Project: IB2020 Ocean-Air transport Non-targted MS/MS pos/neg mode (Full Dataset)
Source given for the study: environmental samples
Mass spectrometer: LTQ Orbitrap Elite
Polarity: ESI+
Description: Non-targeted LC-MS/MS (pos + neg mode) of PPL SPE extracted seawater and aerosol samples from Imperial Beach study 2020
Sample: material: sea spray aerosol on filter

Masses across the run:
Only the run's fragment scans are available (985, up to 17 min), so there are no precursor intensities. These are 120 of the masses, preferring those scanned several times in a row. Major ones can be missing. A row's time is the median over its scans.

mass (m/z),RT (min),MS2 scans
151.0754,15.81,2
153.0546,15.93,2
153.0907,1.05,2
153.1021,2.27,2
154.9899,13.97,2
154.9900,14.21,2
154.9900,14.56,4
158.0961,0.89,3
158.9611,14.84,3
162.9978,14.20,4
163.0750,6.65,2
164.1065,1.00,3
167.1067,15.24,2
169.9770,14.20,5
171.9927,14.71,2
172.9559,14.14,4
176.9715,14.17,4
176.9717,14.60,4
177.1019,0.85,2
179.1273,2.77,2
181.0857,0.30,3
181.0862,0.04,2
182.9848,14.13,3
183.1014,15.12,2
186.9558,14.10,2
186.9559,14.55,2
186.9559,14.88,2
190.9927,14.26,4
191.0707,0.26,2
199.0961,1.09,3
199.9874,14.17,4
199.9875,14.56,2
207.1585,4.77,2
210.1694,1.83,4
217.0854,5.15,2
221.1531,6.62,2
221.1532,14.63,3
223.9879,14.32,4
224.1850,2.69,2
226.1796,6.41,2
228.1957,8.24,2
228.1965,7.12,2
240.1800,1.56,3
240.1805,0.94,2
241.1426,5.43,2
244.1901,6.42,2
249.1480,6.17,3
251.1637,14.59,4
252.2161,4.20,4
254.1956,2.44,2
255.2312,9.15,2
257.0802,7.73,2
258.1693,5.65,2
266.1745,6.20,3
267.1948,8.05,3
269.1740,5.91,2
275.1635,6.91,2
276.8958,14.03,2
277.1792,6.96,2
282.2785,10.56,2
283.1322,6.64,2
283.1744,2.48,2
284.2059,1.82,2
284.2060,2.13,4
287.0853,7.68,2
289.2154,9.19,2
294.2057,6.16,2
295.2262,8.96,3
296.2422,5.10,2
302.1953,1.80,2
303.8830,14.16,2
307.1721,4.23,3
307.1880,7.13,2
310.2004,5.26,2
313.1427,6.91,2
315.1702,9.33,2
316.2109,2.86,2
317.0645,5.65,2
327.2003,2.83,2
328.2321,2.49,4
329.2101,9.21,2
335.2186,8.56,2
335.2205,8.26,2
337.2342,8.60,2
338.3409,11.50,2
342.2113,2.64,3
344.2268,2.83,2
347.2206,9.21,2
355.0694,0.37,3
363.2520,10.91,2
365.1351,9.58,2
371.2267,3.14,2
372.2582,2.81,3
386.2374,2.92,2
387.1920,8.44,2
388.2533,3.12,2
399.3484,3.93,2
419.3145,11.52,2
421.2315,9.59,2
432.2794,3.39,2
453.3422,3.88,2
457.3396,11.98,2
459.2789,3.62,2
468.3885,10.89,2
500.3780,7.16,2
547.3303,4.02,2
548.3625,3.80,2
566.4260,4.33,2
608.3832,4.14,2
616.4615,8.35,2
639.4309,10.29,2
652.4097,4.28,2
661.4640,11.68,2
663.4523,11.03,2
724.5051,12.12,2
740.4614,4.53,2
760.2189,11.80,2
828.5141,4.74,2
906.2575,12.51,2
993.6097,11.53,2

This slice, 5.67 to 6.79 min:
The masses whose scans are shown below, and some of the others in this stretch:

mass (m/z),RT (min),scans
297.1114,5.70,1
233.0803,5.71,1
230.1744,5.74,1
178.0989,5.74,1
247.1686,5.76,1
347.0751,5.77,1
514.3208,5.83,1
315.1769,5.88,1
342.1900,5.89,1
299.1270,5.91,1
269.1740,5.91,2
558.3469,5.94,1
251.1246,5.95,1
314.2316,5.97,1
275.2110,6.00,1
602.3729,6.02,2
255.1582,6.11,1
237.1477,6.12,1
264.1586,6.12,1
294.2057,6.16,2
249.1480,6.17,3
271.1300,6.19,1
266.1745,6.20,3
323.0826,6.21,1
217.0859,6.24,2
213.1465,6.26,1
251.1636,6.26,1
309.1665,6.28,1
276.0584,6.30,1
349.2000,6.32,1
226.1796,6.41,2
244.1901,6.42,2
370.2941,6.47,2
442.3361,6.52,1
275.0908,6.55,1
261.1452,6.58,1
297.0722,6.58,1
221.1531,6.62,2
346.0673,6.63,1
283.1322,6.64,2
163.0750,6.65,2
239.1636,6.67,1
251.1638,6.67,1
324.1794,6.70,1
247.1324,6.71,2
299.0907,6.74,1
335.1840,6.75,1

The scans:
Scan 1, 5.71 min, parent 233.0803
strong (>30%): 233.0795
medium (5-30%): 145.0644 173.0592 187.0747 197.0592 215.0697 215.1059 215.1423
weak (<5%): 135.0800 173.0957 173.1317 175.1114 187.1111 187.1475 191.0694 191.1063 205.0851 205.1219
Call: Ion formula C13H13O4+; adduct and structure open. Estimated probability 1.00.
Peak formulas, by exact mass:
m/z 135.0800 C9H11O+ (loss of C4H2O3)
m/z 145.0644 C10H9O+ (loss of C3H4O3)
m/z 173.0592 C11H9O2+ (loss of C2H4O2)
m/z 187.0747 C12H11O2+ (loss of CH2O2)
m/z 191.0694 C11H11O3+ (loss of C2H2O)
m/z 197.0592 C13H9O2+ (loss of 2 H2O)
m/z 205.0851 C12H13O3+ (loss of CO)
m/z 215.0697 C13H11O3+ (loss of H2O)
m/z 233.0795 C13H13O4+ precursor

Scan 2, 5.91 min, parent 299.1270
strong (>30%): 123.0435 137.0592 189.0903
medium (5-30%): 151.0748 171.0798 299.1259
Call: Ion C18H19O4+, likely [M+H]+ of C18H18O4; structure open. Estimated probability 0.72.
Peak formulas, by exact mass:
m/z 123.0435 C7H7O2+ (loss of C11H12O2)
m/z 137.0592 C8H9O2+ (loss of C10H10O2)
m/z 151.0748 C9H11O2+ (loss of C9H8O2)
m/z 171.0798 C12H11O+ (loss of C6H8O3)
m/z 189.0903 C12H13O2+ (loss of C6H6O2)
m/z 299.1259 C18H19O4+ precursor

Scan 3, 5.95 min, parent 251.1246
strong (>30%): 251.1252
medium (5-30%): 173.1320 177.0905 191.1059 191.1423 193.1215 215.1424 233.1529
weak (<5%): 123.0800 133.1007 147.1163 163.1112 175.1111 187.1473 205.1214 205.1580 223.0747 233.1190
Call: Ion formula probably C12H20NaO4+. A better scan would help confirm this.

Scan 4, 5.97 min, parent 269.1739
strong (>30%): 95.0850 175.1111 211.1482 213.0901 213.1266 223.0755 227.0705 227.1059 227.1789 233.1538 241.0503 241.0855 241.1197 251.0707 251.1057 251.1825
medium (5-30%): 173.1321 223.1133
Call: Ion formula C15H25O4+; adduct and structure open. A better scan would help confirm this.

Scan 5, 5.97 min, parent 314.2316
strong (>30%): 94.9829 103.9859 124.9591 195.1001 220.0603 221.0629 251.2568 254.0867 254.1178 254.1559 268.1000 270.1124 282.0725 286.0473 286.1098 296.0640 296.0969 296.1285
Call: Ion formula probably C17H32NO4+. A better scan would help confirm this.

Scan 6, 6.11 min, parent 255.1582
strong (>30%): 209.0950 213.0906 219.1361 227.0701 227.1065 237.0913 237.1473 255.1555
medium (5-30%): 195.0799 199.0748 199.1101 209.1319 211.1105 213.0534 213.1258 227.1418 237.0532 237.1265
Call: Ion formula C14H23O4+; adduct and structure open. A better scan would help confirm this.

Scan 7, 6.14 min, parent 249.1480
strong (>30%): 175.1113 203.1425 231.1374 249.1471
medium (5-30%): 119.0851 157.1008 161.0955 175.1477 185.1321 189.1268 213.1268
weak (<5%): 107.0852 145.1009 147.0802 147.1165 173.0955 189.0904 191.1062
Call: Ion formula C15H21O3+; adduct and structure open. Estimated probability 1.00. Likely class: Prenol lipids.
Peak formulas, by exact mass:
m/z 107.0852 C8H11+ (loss of C7H10O3)
m/z 119.0851 C9H11+ (loss of C6H10O3)
m/z 145.1009 C11H13+ (loss of C4H8O3)
m/z 147.0802 C10H11O+ (loss of C5H10O2)
m/z 147.1165 C11H15+ (loss of C4H6O3)
m/z 157.1008 C12H13+ (loss of C3H8O3)
m/z 161.0955 C11H13O+ (loss of C4H8O2)
m/z 173.0955 C12H13O+ (loss of C3H8O2)
m/z 175.1113 C12H15O+ (loss of C3H6O2)
m/z 175.1477 C13H19+ (loss of C2H2O3)
m/z 185.1321 C14H17+ (loss of CH2O2 + H2O)
m/z 189.0904 C12H13O2+ (loss of C3H8O)
m/z 189.1268 C13H17O+ (loss of C2H4O2)
m/z 191.1062 C12H15O2+ (loss of C3H6O)
m/z 203.1425 C14H19O+ (loss of CH2O2)
m/z 213.1268 C15H17O+ (loss of 2 H2O)
m/z 231.1374 C15H19O2+ (loss of H2O)
m/z 249.1471 C15H21O3+ precursor

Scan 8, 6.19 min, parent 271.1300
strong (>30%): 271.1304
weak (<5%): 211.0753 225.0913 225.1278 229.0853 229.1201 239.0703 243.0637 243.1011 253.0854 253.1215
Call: Ion formula C15H20NaO3+; adduct and structure open. This ion alone may not settle the call.

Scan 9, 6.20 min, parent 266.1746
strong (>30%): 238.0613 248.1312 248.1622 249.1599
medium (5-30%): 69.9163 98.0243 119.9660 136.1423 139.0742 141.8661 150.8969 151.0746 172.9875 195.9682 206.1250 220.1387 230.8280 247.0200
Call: Ion formula C15H24NO3+; adduct and structure open. A better scan would help confirm this.

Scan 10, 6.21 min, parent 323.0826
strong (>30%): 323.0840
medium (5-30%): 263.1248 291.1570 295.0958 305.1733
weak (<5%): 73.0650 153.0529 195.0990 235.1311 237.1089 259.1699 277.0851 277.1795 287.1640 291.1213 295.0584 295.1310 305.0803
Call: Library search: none. No formula scored well. By mass alone: 73.0650 C4H9O+.

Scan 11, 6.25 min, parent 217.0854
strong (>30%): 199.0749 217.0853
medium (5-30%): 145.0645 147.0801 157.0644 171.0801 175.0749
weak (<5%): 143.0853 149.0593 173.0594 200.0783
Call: Ion C13H13O3+, likely [M+H]+ of C13H12O3; structure open. Estimated probability 0.86.
Peak formulas, by exact mass:
m/z 145.0645 C10H9O+ (loss of C3H4O2)
m/z 147.0801 C10H11O+ (loss of C3H2O2)
m/z 149.0593 C9H9O2+ (loss of C4H4O)
m/z 157.0644 C11H9O+ (loss of C2H4O2)
m/z 171.0801 C12H11O+ (loss of CH2O2)
m/z 173.0594 C11H9O2+ (loss of C2H4O)
m/z 175.0749 C11H11O2+ (loss of C2H2O)
m/z 199.0749 C13H11O2+ (loss of H2O)
m/z 217.0853 C13H13O3+ precursor

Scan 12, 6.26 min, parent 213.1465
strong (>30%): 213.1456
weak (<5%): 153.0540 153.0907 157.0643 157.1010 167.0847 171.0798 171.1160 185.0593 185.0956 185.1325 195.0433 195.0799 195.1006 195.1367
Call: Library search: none. No formula scored well. Neutral losses: H2O to 195.1367. By mass alone: 153.0907 C9H13O2+.

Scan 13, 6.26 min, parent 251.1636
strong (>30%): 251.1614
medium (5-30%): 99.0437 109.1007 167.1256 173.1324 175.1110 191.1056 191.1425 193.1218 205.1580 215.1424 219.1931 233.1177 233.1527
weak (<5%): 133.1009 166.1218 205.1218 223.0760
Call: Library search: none. No formula scored well. Neutral losses: H2O to 233.1527, 2 H2O to 215.1424, CH2O2 to 205.1580, C2H4O2 to 191.1425. By mass alone: 173.1324 C13H17+, 133.1009 C10H13+, 109.1007 C8H13+, 99.0437 C5H7O2+.

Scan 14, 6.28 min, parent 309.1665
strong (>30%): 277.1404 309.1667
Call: Ion C15H26NaO5+, likely [M+Na]+ of C15H26O5; structure open. Estimated probability 0.76.
Peak formulas, by exact mass:
m/z 277.1404 C14H22NaO4+ (loss of CH4O)
m/z 309.1667 C15H26NaO5+ precursor

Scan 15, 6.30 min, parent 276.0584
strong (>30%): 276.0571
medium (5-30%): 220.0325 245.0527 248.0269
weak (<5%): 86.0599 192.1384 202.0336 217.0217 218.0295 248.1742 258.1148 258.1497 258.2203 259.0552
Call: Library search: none. Ranked ion formulas (unconfirmed): C10H11N3NaO5+ 0.09. Neutral losses: C2H4 to 248.0269. By mass alone: 86.0599 C4H8NO+.

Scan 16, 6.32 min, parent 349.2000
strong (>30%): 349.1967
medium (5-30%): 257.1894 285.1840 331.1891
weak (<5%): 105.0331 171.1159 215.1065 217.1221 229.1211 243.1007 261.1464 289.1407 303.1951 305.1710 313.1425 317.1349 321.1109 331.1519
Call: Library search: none. Ranked ion formulas (unconfirmed): C20H29O5+ 0.95. Top candidate: [M+H]+ of C20H28O5. Under C20H29O5+: assigned product ions: 331.1891 C20H27O4+, 303.1951 C19H27O3+, 285.1840 C19H25O2+, 257.1894 C18H25O+, 229.1211 C15H17O2+, 217.1221 C14H17O2+, 215.1065 C14H15O2+, 171.1159 C13H15+, 105.0331 C7H5O+. Neutral losses: H2O to 331.1891, CH2O2 to 303.1951, CH2O2 + H2O to 285.1840.

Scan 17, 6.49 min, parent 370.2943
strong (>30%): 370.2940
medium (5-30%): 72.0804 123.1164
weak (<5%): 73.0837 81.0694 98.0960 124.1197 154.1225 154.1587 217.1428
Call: Tentative: Methyl 1,2,2,6,6-pentamethyl-4-piperidinyl sebacate (C21H39NO4, [M+H]+), COC(=O)CCCCCCCCC(=O)OC1CC(C)(C)N(C)C(C)(C)C1, or a close isomer.
Peak formulas, by exact mass:
m/z 72.0804 C4H10N+
m/z 81.0694 C6H9+
m/z 98.0960 C6H12N+
m/z 123.1164 C9H15+
m/z 154.1587 C10H20N+
m/z 370.2940 C21H40NO4+ precursor

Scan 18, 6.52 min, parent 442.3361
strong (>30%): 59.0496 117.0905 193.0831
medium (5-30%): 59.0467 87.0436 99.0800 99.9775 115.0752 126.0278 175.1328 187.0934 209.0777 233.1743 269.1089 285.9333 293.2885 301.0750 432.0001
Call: Tentatively PPG (7), CC(O)COC(C)COC(C)COC(C)COC(C)COC(C)COC(C)CO or a related isomer (C21H44O8, [M+NH4]+). Estimated probability 0.58.
Structure candidates for C21H44O8 [M+NH4]+, most likely first:
45% PPG (7), CC(O)COC(C)COC(C)COC(C)COC(C)COC(C)COC(C)CO
55% other
Peak formulas, by exact mass:
m/z 59.0496 C3H7O+
m/z 87.0436 C4H7O2+
m/z 99.0800 C6H11O+
m/z 115.0752 C6H11O2+
m/z 117.0905 C6H13O2+
m/z 175.1328 C9H19O3+
m/z 233.1743 C12H25O4+

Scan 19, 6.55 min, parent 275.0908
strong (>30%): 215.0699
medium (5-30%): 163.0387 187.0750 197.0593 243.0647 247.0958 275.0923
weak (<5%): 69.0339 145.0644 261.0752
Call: Ion formula C15H15O5+; adduct and structure open. Estimated probability 1.00.
Peak formulas, by exact mass:
m/z 69.0339 C4H5O+
m/z 163.0387 C9H7O3+ (loss of C6H8O2)
m/z 187.0750 C12H11O2+ (loss of C3H4O3)
m/z 197.0593 C13H9O2+ (loss of C2H6O3)
m/z 215.0699 C13H11O3+ (loss of C2H4O2)
m/z 243.0647 C14H11O4+ (loss of CH4O)
m/z 247.0958 C14H15O4+ (loss of CO)
m/z 261.0752 C14H13O5+ (loss of CH2)
m/z 275.0923 C15H15O5+ precursor

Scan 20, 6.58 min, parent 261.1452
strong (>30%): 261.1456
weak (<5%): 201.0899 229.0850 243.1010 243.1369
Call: Ion formula C14H22NaO3+; adduct and structure open. This ion alone may not settle the call.

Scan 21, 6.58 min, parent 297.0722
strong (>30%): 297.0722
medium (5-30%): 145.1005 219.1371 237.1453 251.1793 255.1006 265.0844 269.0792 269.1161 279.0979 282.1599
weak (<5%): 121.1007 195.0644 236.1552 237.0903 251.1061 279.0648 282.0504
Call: Ion formula C15H14NaO5+; adduct and structure open. This ion alone may not settle the call.

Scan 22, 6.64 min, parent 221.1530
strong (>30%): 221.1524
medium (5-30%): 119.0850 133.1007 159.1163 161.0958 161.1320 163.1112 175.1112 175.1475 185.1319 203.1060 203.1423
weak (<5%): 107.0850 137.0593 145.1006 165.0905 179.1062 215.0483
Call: Ion formula C14H21O2+; adduct and structure open. Estimated probability 0.99.
Peak formulas, by exact mass:
m/z 107.0850 C8H11+ (loss of C6H10O2)
m/z 119.0850 C9H11+ (loss of C5H10O2)
m/z 133.1007 C10H13+ (loss of C4H8O2)
m/z 137.0593 C8H9O2+ (loss of C6H12)
m/z 145.1006 C11H13+ (loss of C3H8O2)
m/z 159.1163 C12H15+ (loss of C2H6O2)
m/z 161.0958 C11H13O+ (loss of C3H8O)
m/z 161.1320 C12H17+ (loss of C2H4O2)
m/z 163.1112 C11H15O+ (loss of C3H6O)
m/z 165.0905 C10H13O2+ (loss of C4H8)
m/z 175.1112 C12H15O+ (loss of C2H6O)
m/z 175.1475 C13H19+ (loss of CH2O2)
m/z 179.1062 C11H15O2+ (loss of C3H6)
m/z 185.1319 C14H17+ (loss of 2 H2O)
m/z 203.1423 C14H19O+ (loss of H2O)
m/z 221.1524 C14H21O2+ precursor

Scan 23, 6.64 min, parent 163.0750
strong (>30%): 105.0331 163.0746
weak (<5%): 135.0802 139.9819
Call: Ion formula C10H11O2+; adduct and structure open. Estimated probability 1.00.
Peak formulas, by exact mass:
m/z 105.0331 C7H5O+ (loss of C3H6O)
m/z 163.0746 C10H11O2+ precursor

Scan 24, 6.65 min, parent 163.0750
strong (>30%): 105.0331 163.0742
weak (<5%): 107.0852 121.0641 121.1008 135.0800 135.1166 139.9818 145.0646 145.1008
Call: Ion formula C10H11O2+; adduct and structure open. Estimated probability 1.00.
Peak formulas, by exact mass:
m/z 105.0331 C7H5O+ (loss of C3H6O)
m/z 107.0852 C8H11+ (loss of C2O2)
m/z 135.0800 C9H11O+ (loss of CO)
m/z 145.0646 C10H9O+ (loss of H2O)
m/z 163.0742 C10H11O2+ precursor

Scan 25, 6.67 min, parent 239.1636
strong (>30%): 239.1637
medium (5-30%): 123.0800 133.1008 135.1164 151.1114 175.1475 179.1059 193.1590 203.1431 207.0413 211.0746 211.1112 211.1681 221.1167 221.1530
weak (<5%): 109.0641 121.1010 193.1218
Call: Ion C14H23O3+, likely [M+H]+ of C14H22O3; structure open. Estimated probability 0.79.
Peak formulas, by exact mass:
m/z 109.0641 C7H9O+ (loss of C7H14O2)
m/z 121.1010 C9H13+ (loss of C5H10O3)
m/z 123.0800 C8H11O+ (loss of C6H12O2)
m/z 133.1008 C10H13+ (loss of C4H10O3)
m/z 135.1164 C10H15+ (loss of C4H8O3)
m/z 151.1114 C10H15O+ (loss of C4H8O2)
m/z 175.1475 C13H19+ (loss of CH2O2 + H2O)
m/z 179.1059 C11H15O2+ (loss of C3H8O)
m/z 193.1218 C12H17O2+ (loss of C2H6O)
m/z 193.1590 C13H21O+ (loss of CH2O2)
m/z 203.1431 C14H19O+ (loss of 2 H2O)
m/z 211.1681 C13H23O2+ (loss of CO)
m/z 221.1530 C14H21O2+ (loss of H2O)
m/z 239.1637 C14H23O3+ precursor

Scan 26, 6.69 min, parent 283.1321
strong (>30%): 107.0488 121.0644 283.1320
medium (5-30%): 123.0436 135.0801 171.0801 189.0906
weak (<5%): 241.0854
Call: Ion formula C18H19O3+; adduct and structure open. Estimated probability 1.00.
Peak formulas, by exact mass:
m/z 107.0488 C7H7O+ (loss of C11H12O2)
m/z 121.0644 C8H9O+ (loss of C10H10O2)
m/z 123.0436 C7H7O2+ (loss of C11H12O)
m/z 135.0801 C9H11O+ (loss of C9H8O2)
m/z 171.0801 C12H11O+ (loss of C6H8O2)
m/z 189.0906 C12H13O2+ (loss of C6H6O)
m/z 283.1320 C18H19O3+ precursor

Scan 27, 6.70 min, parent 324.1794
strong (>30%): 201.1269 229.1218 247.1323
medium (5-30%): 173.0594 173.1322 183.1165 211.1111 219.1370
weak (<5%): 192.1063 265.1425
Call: Ion C17H26NO5+, likely [M+NH4]+ of C17H22O5; structure open. Estimated probability 0.96. Likely class: Prenol lipids.
Structure candidates for C17H22O5 [M+NH4]+, most likely first:
12% Arnicolide A, CC(=O)OC1C2C(CC(C)C3C=CC(=O)C31C)OC(=O)C2C
88% other
Peak formulas, by exact mass:
m/z 173.0594 C11H9O2+
m/z 173.1322 C13H17+ (loss of C4H9NO5)
m/z 183.1165 C14H15+
m/z 201.1269 C14H17O+ (loss of C3H9NO4)
m/z 211.1111 C15H15O+
m/z 219.1370 C14H19O2+ (loss of C3H7NO3)
m/z 229.1218 C15H17O2+
m/z 247.1323 C15H19O3+ (loss of C2H7NO2)
m/z 265.1425 C15H21O4+ (loss of C2H5NO)

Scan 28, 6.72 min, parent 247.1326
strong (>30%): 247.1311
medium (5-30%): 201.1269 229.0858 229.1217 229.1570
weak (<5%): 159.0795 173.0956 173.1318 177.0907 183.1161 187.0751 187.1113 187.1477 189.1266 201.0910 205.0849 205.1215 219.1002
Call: Ion formula C15H19O3+; adduct and structure open. Estimated probability 1.00.
Peak formulas, by exact mass:
m/z 159.0795 C11H11O+ (loss of C4H8O2)
m/z 173.0956 C12H13O+ (loss of C3H6O2)
m/z 173.1318 C13H17+ (loss of C2H2O3)
m/z 177.0907 C11H13O2+ (loss of C4H6O)
m/z 183.1161 C14H15+ (loss of CH2O2 + H2O)
m/z 187.0751 C12H11O2+ (loss of C3H8O)
m/z 187.1113 C13H15O+ (loss of C2H4O2)
m/z 189.1266 C13H17O+ (loss of C2H2O2)
m/z 201.0910 C13H13O2+ (loss of C2H6O)
m/z 201.1269 C14H17O+ (loss of CH2O2)
m/z 205.0849 C12H13O3+ (loss of C3H6)
m/z 205.1215 C13H17O2+ (loss of C2H2O)
m/z 219.1002 C13H15O3+ (loss of C2H4)
m/z 229.1217 C15H17O2+ (loss of H2O)
m/z 247.1311 C15H19O3+ precursor

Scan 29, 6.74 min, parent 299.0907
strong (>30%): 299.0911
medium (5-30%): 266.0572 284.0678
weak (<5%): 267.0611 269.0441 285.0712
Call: [M+H]+ of C17H14O5; probably 5-hydroxy-6,7-dimethoxyflavone, COc1cc2oc(-c3ccccc3)cc(=O)c2c(O)c1OC or a near isomer. Estimated probability 0.72.
Structure candidates for C17H14O5 [M+H]+, most likely first:
27% 5-hydroxy-6,7-dimethoxyflavone, COc1cc2oc(-c3ccccc3)cc(=O)c2c(O)c1OC
73% other
Peak formulas, by exact mass:
m/z 266.0572 C16H10O4+•
m/z 269.0441 C15H9O5+ (loss of C2H6)
m/z 284.0678 C16H12O5+•
m/z 299.0911 C17H15O5+ precursor

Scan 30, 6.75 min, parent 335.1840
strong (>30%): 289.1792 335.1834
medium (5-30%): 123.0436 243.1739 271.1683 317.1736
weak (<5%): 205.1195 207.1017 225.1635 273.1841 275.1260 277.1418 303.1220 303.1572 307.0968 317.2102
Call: Ion C19H27O5+, likely [M+H]+ of C19H26O5; structure open. Estimated probability 0.83.
Peak formulas, by exact mass:
m/z 123.0436 C7H7O2+
m/z 225.1635 C17H21+ (loss of C2H6O5)
m/z 243.1739 C17H23O+ (loss of C2H4O4)
m/z 271.1683 C18H23O2+ (loss of CH2O2 + H2O)
m/z 289.1792 C18H25O3+ (loss of CH2O2)
m/z 317.1736 C19H25O4+ (loss of H2O)
m/z 335.1834 C19H27O5+ precursor

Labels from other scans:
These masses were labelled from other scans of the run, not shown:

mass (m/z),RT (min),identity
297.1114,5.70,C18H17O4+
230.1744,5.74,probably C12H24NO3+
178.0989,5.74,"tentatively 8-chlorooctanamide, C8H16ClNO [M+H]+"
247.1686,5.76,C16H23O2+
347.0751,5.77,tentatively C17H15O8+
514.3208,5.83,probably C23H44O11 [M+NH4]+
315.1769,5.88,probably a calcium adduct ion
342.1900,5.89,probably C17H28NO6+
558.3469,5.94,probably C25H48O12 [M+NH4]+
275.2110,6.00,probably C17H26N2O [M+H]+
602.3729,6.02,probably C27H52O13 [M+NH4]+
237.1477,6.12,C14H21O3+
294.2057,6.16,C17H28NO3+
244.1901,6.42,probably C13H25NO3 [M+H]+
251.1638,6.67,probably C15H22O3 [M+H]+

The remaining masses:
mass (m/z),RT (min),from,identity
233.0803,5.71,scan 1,C13H13O4+
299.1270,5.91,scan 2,probably C18H18O4 [M+H]+
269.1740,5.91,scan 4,probably C15H25O4+
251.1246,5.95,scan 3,tentatively C12H20NaO4+
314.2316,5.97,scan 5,tentatively C17H32NO4+
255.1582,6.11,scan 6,probably C14H23O4+
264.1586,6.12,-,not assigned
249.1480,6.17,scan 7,C15H21O3+
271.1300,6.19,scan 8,probably C15H20NaO3+
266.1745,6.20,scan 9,probably C15H24NO3+
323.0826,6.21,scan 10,not assigned
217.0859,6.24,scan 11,probably C13H12O3 [M+H]+
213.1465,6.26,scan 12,not assigned
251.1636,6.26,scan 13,not assigned
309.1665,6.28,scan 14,probably C15H26O5 [M+Na]+
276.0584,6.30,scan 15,not assigned
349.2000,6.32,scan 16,not assigned
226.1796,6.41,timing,probably [M+H-H2O]+ of the molecule that gives 244.1901 (C13H25NO3)
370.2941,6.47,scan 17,"tentatively Methyl 1,2,2,6,6-pentamethyl-4-piperidinyl sebacate or an isomer, C21H39NO4 [M+H]+, usually a lab contaminant"
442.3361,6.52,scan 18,"tentatively PPG (7) or an isomer, C21H44O8 [M+NH4]+, usually a lab contaminant"
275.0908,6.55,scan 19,C15H15O5+
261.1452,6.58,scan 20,probably C14H22NaO3+
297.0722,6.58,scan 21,probably C15H14NaO5+
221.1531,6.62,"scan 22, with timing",probably [M+H-H2O]+ of the molecule that gives 239.1636 (C14H22O3)
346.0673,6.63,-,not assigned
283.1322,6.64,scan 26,C18H19O3+
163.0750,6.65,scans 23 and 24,C10H11O2+
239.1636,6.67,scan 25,probably C14H22O3 [M+H]+
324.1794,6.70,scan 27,probably C17H22O5 [M+NH4]+
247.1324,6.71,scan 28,C15H19O3+
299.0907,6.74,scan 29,"likely 5-hydroxy-6,7-dimethoxyflavone or an isomer, C17H14O5 [M+H]+"
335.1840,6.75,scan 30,probably C19H26O5 [M+H]+

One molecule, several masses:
- At 6.42 min, 2 masses probably come from one molecule, C13H25NO3: 244.1901 [M+H]+ and 226.1796 [M+H-H2O]+.
- At 6.67 min, 2 masses probably come from one molecule, C14H22O3: 239.1636 [M+H]+ and 221.1531 [M+H-H2O]+.